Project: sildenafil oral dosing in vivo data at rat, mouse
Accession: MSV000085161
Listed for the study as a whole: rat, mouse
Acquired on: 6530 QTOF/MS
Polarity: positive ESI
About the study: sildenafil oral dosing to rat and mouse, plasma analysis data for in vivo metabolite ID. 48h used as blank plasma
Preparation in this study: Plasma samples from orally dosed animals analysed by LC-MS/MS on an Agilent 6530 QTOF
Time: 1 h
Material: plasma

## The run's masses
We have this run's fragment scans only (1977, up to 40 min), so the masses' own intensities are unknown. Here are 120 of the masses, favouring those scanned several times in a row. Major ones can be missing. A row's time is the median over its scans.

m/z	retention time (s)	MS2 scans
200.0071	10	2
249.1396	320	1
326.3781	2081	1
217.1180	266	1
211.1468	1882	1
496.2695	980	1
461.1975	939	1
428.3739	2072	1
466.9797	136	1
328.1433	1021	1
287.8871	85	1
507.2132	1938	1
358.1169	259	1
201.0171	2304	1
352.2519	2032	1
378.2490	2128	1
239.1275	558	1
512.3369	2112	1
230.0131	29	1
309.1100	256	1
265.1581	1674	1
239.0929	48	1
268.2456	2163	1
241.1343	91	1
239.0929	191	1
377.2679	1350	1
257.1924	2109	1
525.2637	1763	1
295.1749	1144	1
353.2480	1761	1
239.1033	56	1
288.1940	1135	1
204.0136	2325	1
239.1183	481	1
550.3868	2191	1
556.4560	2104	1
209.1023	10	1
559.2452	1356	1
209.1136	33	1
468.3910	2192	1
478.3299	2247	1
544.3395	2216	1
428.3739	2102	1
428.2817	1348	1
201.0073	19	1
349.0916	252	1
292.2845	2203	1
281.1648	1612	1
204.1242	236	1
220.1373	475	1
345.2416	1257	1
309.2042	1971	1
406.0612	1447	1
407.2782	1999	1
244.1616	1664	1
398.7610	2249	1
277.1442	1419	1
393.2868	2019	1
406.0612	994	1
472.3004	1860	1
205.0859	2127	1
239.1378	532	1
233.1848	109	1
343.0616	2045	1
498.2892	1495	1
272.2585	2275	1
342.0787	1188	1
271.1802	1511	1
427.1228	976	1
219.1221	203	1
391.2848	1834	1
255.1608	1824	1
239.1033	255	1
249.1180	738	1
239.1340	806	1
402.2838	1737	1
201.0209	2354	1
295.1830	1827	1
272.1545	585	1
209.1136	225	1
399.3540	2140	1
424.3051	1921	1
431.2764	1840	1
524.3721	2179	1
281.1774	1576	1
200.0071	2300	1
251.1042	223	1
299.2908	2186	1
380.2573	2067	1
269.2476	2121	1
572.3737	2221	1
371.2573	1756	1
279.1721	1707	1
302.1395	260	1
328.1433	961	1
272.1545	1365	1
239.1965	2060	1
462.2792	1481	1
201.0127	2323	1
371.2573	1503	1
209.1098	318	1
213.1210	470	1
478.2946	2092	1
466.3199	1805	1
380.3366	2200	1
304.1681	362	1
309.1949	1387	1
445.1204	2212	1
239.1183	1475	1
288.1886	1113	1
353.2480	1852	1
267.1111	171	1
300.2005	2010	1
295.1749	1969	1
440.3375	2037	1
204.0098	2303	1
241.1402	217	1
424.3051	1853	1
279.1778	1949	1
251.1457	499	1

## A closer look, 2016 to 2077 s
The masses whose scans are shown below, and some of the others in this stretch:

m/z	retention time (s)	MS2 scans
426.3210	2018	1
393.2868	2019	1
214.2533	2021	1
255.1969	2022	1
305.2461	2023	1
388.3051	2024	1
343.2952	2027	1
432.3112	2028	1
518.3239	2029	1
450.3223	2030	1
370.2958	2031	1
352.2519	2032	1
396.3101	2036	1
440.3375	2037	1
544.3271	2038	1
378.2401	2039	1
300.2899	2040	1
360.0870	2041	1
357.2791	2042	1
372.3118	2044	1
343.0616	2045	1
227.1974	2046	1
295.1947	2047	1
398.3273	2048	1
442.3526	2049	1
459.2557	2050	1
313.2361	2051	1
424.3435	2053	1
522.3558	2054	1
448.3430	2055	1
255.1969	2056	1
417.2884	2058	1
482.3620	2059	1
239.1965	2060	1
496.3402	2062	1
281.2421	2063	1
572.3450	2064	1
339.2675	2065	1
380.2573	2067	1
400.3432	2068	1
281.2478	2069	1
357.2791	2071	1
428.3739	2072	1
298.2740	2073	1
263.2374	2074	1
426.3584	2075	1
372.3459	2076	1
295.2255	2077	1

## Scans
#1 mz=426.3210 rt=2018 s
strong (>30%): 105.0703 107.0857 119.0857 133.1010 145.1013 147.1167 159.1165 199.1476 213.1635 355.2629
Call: Level 2: cholic acid | C24H40O5 | [M+NH4]+ | CC(CCC(=O)O)C1CCC2C3C(O)CC4CC(O)CCC4(C)C3CC(O)C12C.
Annotated peaks: 105.0703 C8H9+ | 107.0857 C8H11+ | 119.0857 C9H11+ | 133.1010 C10H13+ | 145.1013 C11H13+ | 147.1167 C11H15+ | 159.1165 C12H15+ | 199.1476 C15H19+ | 213.1635 C16H21+ | 355.2629 C24H35O2+

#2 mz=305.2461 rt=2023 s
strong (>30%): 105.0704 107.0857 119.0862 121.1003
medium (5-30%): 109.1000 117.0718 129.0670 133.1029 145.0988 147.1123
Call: Fragments with one fitting formula: 107.0857 C8H11+, 105.0704 C8H9+. Tentative formulas, best first: C20H33O2+, score 0.22. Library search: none.

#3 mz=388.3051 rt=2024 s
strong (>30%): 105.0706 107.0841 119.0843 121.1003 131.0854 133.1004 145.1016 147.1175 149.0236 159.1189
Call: Best ion formula, uncertain: C21H42NO5+. Another ion of the same compound would help confirm this.

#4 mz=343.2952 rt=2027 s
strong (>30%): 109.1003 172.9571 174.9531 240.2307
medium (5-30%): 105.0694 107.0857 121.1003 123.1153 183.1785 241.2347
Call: Ion formula C19H39N2O3+; adduct and structure open. This scan alone may not settle the call.

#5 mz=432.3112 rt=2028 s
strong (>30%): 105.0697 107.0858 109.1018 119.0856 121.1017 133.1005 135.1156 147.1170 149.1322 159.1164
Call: Ion formula C26H42NO4+; adduct and structure open.
Candidates for C26H43NO5 [M+H-H2O]+, with the chance of each: 0.08 glycodeoxycholic acid, CC(CCC(=O)NCC(=O)O)C1CCC2C3CCC4CC(O)CCC4(C)C3CC(O)C12C | 0.04 Glycoursodeoxycholic acid, CC(CCC(=O)NCC(=O)O)C1CCC2C3C(O)CC4CC(O)CCC4(C)C3CCC12C | 0.03 Glycohyodeoxycholic acid, CC(CCC(=O)NCC(=O)O)C1CCC2C3CC(O)C4CC(O)CCC4(C)C3CCC12C | 0.85 something else
Annotated peaks: 105.0697 C8H9+ | 107.0858 C8H11+ | 109.1018 C8H13+ | 119.0856 C9H11+ | 121.1017 C9H13+ | 133.1005 C10H13+ | 147.1170 C11H15+ | 149.1322 C11H17+ | 159.1164 C12H15+

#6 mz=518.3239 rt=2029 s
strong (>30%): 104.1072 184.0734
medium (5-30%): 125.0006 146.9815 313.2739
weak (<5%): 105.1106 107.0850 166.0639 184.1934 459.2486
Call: Likely formula C26H48NO7P ([M+H]+, ion C26H49NO7P+).
Annotated peaks: 104.1072 C5H14NO+ | 125.0006 C2H6O4P+ | 184.0734 C5H15NO4P+ | 313.2739 C19H37O3+

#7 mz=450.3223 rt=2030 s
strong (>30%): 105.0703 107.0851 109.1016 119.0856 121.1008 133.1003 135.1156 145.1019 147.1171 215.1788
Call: Ion formula C26H44NO5+; adduct and structure open. Likely class: Steroids and steroid derivatives.
Annotated peaks: 105.0703 C8H9+ | 107.0851 C8H11+ | 109.1016 C8H13+ | 119.0856 C9H11+ | 121.1008 C9H13+ | 145.1019 C11H13+ | 147.1171 C11H15+ | 215.1788 C16H23+

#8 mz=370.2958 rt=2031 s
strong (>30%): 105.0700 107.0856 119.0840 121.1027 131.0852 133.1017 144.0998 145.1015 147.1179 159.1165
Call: Ion formula C21H40NO4+; adduct and structure open. This scan alone may not settle the call.

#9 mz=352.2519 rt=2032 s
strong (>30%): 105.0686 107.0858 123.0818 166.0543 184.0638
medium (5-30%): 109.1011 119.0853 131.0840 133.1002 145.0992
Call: Best ion formula, uncertain: C17H38NO4S+.
Candidates for C17H37NO4S [M+H]+, with the chance of each: 0.15 dodecyl-(2-hydroxy-3-sulfopropyl)-dimethylazanium, CCCCCCCCCCCC[N+](C)(C)CC(O)CS(=O)(=O)[O-] | 0.85 something else
Annotated peaks: 107.0858 C8H11+ | 109.1011 C8H13+ | 119.0853 C9H11+ | 166.0543 C5H12NO3S+ (loss of C12H26O) | 184.0638 C5H14NO4S+ (loss of C12H24)

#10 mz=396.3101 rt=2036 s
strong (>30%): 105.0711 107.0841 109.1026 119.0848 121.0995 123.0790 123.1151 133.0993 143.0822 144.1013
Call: Ion formula C23H42NO4+; adduct and structure open. This scan alone may not settle the call.

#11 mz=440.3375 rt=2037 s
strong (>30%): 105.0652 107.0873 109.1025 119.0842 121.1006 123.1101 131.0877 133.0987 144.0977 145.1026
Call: Ion formula C25H46NO5+; adduct and structure open. Some main peaks are unassigned, so the spectrum may be mixed.

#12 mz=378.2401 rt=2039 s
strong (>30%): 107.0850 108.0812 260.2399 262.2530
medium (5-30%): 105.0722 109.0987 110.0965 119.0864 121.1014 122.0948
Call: Best ion formula, uncertain: C18H37NO5P+. Some main peaks are unassigned, so the spectrum may be mixed.

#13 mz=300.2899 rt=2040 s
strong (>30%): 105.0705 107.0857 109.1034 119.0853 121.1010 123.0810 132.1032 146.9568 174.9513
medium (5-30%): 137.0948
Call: Best ion formula, uncertain: C18H38NO2+.

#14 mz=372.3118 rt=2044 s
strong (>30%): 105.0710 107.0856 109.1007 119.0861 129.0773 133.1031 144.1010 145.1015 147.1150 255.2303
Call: Best ion formula, uncertain: C21H42NO4+.

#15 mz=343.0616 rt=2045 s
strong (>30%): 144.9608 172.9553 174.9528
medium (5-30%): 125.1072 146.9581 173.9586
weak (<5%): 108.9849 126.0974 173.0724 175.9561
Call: Likely inorganic or metal-containing ion.

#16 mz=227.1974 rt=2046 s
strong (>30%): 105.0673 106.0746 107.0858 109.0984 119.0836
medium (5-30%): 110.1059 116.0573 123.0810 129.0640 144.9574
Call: Formula: undetermined. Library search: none.

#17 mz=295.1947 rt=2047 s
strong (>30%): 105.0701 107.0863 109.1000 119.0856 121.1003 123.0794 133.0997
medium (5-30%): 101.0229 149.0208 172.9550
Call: Fragments with one fitting formula: 119.0856 C9H11+, 107.0863 C8H11+, 105.0701 C8H9+. Formula: undetermined. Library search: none.

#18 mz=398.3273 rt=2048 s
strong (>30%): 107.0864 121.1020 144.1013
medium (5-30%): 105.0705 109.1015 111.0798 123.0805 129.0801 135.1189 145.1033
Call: Tentative formulas, best first: C23H44NO4+, score 0.75. Top candidate: [M+H]+ of C23H43NO4. Under C23H44NO4+: assigned ions: 144.1013 C7H14NO2+, 121.1020 C9H13+, 111.0798 C7H11O+, 109.1015 C8H13+, 107.0864 C8H11+, 105.0705 C8H9+. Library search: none.

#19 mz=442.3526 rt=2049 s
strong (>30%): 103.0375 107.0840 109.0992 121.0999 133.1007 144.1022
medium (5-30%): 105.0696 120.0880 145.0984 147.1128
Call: Best ion formula, uncertain: C25H48NO5+.

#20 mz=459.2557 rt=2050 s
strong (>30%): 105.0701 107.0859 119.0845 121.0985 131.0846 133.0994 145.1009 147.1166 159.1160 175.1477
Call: Fragments with one fitting formula: 147.1166 C11H15+, 145.1009 C11H13+, 107.0859 C8H11+, 105.0701 C8H9+. Formula: undetermined. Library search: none.

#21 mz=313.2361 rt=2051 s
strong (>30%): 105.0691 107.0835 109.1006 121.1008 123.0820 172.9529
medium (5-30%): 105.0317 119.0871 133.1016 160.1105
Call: Best ion formula, uncertain: C18H33O4+. This scan alone may not settle the call. Some main peaks are unassigned, so the spectrum may be mixed.

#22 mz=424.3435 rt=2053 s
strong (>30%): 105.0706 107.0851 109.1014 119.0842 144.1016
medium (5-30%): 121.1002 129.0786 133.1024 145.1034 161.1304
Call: Best ion formula, uncertain: C25H46NO4+. This scan alone may not settle the call.
Annotated peaks: 105.0706 C8H9+ | 107.0851 C8H11+ | 109.1014 C8H13+ | 144.1016 C7H14NO2+

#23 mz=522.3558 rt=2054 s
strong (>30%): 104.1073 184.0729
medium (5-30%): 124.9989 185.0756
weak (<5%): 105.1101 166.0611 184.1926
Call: LPC 18:1, C26H52NO7P, [M+H]+; lysophosphatidylcholine by its class-specific fragments.
Annotated peaks: 104.1073 C5H14NO+ | 184.0729 C5H15NO4P+

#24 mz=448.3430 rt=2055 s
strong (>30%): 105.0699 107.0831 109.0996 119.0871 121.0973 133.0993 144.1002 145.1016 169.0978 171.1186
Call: Ion formula C27H46NO4+; adduct and structure open. Some main peaks are unassigned, so the spectrum may be mixed.

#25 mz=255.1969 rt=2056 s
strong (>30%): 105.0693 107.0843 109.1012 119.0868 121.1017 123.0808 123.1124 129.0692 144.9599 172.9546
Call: Fragments with one fitting formula: 121.1017 C9H13+, 109.1012 C8H13+. Formula: undetermined. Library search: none.

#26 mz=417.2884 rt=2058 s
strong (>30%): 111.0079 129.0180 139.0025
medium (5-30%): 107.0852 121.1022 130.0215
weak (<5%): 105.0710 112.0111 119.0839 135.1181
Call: Fragments with one fitting formula: 121.1022 C9H13+, 111.0079 C5H3O3+, 107.0852 C8H11+. Tentative formulas, best first: C21H42N2O4P+, score 0.29. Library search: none.

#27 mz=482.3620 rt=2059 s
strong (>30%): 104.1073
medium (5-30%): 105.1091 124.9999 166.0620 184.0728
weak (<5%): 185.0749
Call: Probably LPC O-16:0, C24H52NO6P, as [M+H]+.
Annotated peaks: 104.1073 C5H14NO+ | 124.9999 C2H6O4P+ | 184.0728 C5H15NO4P+

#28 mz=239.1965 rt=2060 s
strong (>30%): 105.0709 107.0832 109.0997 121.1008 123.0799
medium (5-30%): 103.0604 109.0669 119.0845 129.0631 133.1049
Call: Formula: undetermined. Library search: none.

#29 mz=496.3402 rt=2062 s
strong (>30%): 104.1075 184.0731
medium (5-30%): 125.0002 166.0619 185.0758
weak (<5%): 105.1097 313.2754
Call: Lipid: LPC 16:0 (C24H50NO7P, [M+H]+).
Annotated peaks: 104.1075 C5H14NO+ | 125.0002 C2H6O4P+ | 184.0731 C5H15NO4P+

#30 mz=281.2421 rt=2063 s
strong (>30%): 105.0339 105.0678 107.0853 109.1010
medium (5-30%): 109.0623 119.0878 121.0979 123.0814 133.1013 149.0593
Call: Formula: undetermined. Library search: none.

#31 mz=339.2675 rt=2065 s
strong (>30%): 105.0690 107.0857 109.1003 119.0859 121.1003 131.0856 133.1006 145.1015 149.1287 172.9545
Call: Fragments with one fitting formula: 149.1287 C6H17N2O2+, 145.1015 C11H13+, 133.1006 C10H13+, 131.0856 C10H11+, 119.0859 C9H11+, 107.0857 C8H11+. Formula: undetermined. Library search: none.

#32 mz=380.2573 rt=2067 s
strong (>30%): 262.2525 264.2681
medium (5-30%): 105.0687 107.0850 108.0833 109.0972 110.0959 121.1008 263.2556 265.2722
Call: Fragments with one fitting formula: 121.1008 C9H13+, 110.0959 C7H12N+, 107.0850 C8H11+. Formula: undetermined. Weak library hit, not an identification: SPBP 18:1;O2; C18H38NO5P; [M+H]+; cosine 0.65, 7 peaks.

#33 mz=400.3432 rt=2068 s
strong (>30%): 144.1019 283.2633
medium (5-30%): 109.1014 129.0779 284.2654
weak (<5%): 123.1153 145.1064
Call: Best ion formula, uncertain: C23H46NO4+.
Annotated peaks: 109.1014 C8H13+ | 144.1019 C7H14NO2+ | 283.2633 C18H35O2+ (loss of C5H11NO2)

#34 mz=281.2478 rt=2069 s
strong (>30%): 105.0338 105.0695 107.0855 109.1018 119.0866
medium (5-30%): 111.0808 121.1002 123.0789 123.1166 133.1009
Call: Likely formula C18H32O2 ([M+H]+, ion C18H33O2+).
Annotated peaks: 105.0695 C8H9+ | 107.0855 C8H11+ (loss of C10H22O2) | 109.1018 C8H13+ (loss of C10H20O2) | 111.0808 C7H11O+ (loss of C11H22O) | 119.0866 C9H11+ | 123.1166 C9H15+ (loss of C9H18O2) | 133.1009 C10H13+

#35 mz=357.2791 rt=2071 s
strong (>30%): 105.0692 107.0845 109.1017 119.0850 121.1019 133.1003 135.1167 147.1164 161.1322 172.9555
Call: Fragments with one fitting formula: 161.1322 C12H17+, 147.1164 C11H15+, 135.1167 C10H15+, 121.1019 C9H13+, 119.0850 C9H11+, 109.1017 C8H13+. Formula: undetermined. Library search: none.

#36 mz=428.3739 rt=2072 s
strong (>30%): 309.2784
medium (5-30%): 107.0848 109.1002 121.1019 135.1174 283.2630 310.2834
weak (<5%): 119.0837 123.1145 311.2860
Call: Ion formula C25H50NO4+; adduct and structure open.
Annotated peaks: 107.0848 C8H11+ | 121.1019 C9H13+ | 135.1174 C10H15+ | 283.2630 C18H35O2+ (loss of C7H15NO2) | 309.2784 C20H37O2+ (loss of C5H13NO2)

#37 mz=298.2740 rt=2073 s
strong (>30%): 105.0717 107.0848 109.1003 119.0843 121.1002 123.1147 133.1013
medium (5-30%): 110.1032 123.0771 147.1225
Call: Elutes with scan 34, and the two masses fit one molecule, C18H32O2, as [M+H]+ there and [M+NH4]+ here. So this ion is probably C18H36NO2+.

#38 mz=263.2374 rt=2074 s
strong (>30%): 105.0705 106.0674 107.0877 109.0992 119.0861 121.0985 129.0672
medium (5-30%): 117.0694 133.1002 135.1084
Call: Ion formula C18H31O+; adduct and structure open. Some main peaks are unassigned, so the spectrum may be mixed.

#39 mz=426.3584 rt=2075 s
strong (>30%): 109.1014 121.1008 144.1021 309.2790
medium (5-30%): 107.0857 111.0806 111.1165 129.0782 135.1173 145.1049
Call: Ion formula C25H48NO4+; adduct and structure open.
Annotated peaks: 107.0857 C8H11+ | 109.1014 C8H13+ | 111.0806 C7H11O+ | 111.1165 C8H15+ | 121.1008 C9H13+ | 135.1173 C10H15+ | 144.1021 C7H14NO2+ | 309.2790 C20H37O2+ (loss of C5H11NO2)

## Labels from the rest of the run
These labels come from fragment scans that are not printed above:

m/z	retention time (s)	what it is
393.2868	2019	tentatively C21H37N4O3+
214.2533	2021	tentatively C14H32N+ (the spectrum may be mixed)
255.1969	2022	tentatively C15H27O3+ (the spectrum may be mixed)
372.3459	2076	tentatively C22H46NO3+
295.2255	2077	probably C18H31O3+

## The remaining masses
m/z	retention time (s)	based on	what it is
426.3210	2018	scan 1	putatively cholic acid, C24H40O5 [M+NH4]+
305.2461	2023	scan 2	not assigned
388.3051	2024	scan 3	tentatively C21H42NO5+
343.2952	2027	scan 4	probably C19H39N2O3+
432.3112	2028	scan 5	C26H42NO4+
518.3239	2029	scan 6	probably C26H48NO7P [M+H]+
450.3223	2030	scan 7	C26H44NO5+
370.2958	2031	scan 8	probably C21H40NO4+
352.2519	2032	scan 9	tentatively C17H38NO4S+
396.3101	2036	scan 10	probably C23H42NO4+
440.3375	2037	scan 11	probably C25H46NO5+ (the spectrum may be mixed)
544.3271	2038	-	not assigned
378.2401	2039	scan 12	tentatively C18H37NO5P+ (the spectrum may be mixed)
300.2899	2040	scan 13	tentatively C18H38NO2+
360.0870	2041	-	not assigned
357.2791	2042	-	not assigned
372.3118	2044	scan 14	tentatively C21H42NO4+
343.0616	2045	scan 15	probably an inorganic or metal-containing ion
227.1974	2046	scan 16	not assigned
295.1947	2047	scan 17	not assigned
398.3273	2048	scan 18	not assigned
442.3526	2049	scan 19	tentatively C25H48NO5+
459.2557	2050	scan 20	not assigned
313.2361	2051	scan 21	tentatively C18H33O4+ (the spectrum may be mixed)
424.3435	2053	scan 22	tentatively C25H46NO4+
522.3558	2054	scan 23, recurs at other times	LPC 18:1, C26H52NO7P [M+H]+ (perhaps background, or a peak's tail)
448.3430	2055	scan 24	probably C27H46NO4+ (the spectrum may be mixed)
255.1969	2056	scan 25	not assigned
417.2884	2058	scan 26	not assigned
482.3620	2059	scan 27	likely LPC O-16:0, C24H52NO6P [M+H]+
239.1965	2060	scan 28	not assigned
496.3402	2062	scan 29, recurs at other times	LPC 16:0, C24H50NO7P [M+H]+ (perhaps background, or a peak's tail)
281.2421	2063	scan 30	not assigned
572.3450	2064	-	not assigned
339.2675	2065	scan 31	not assigned
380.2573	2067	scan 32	not assigned
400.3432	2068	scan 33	tentatively C23H46NO4+
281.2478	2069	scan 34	probably C18H32O2 [M+H]+
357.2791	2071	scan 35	not assigned
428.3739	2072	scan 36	C25H50NO4+
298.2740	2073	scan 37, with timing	probably [M+NH4]+ of the molecule that gives 281.2478 (C18H32O2)
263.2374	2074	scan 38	probably C18H31O+ (the spectrum may be mixed)
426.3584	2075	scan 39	C25H48NO4+

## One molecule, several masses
- At 2069 s, 2 masses probably come from one molecule, C18H32O2: 281.2478 [M+H]+ and 298.2740 [M+NH4]+.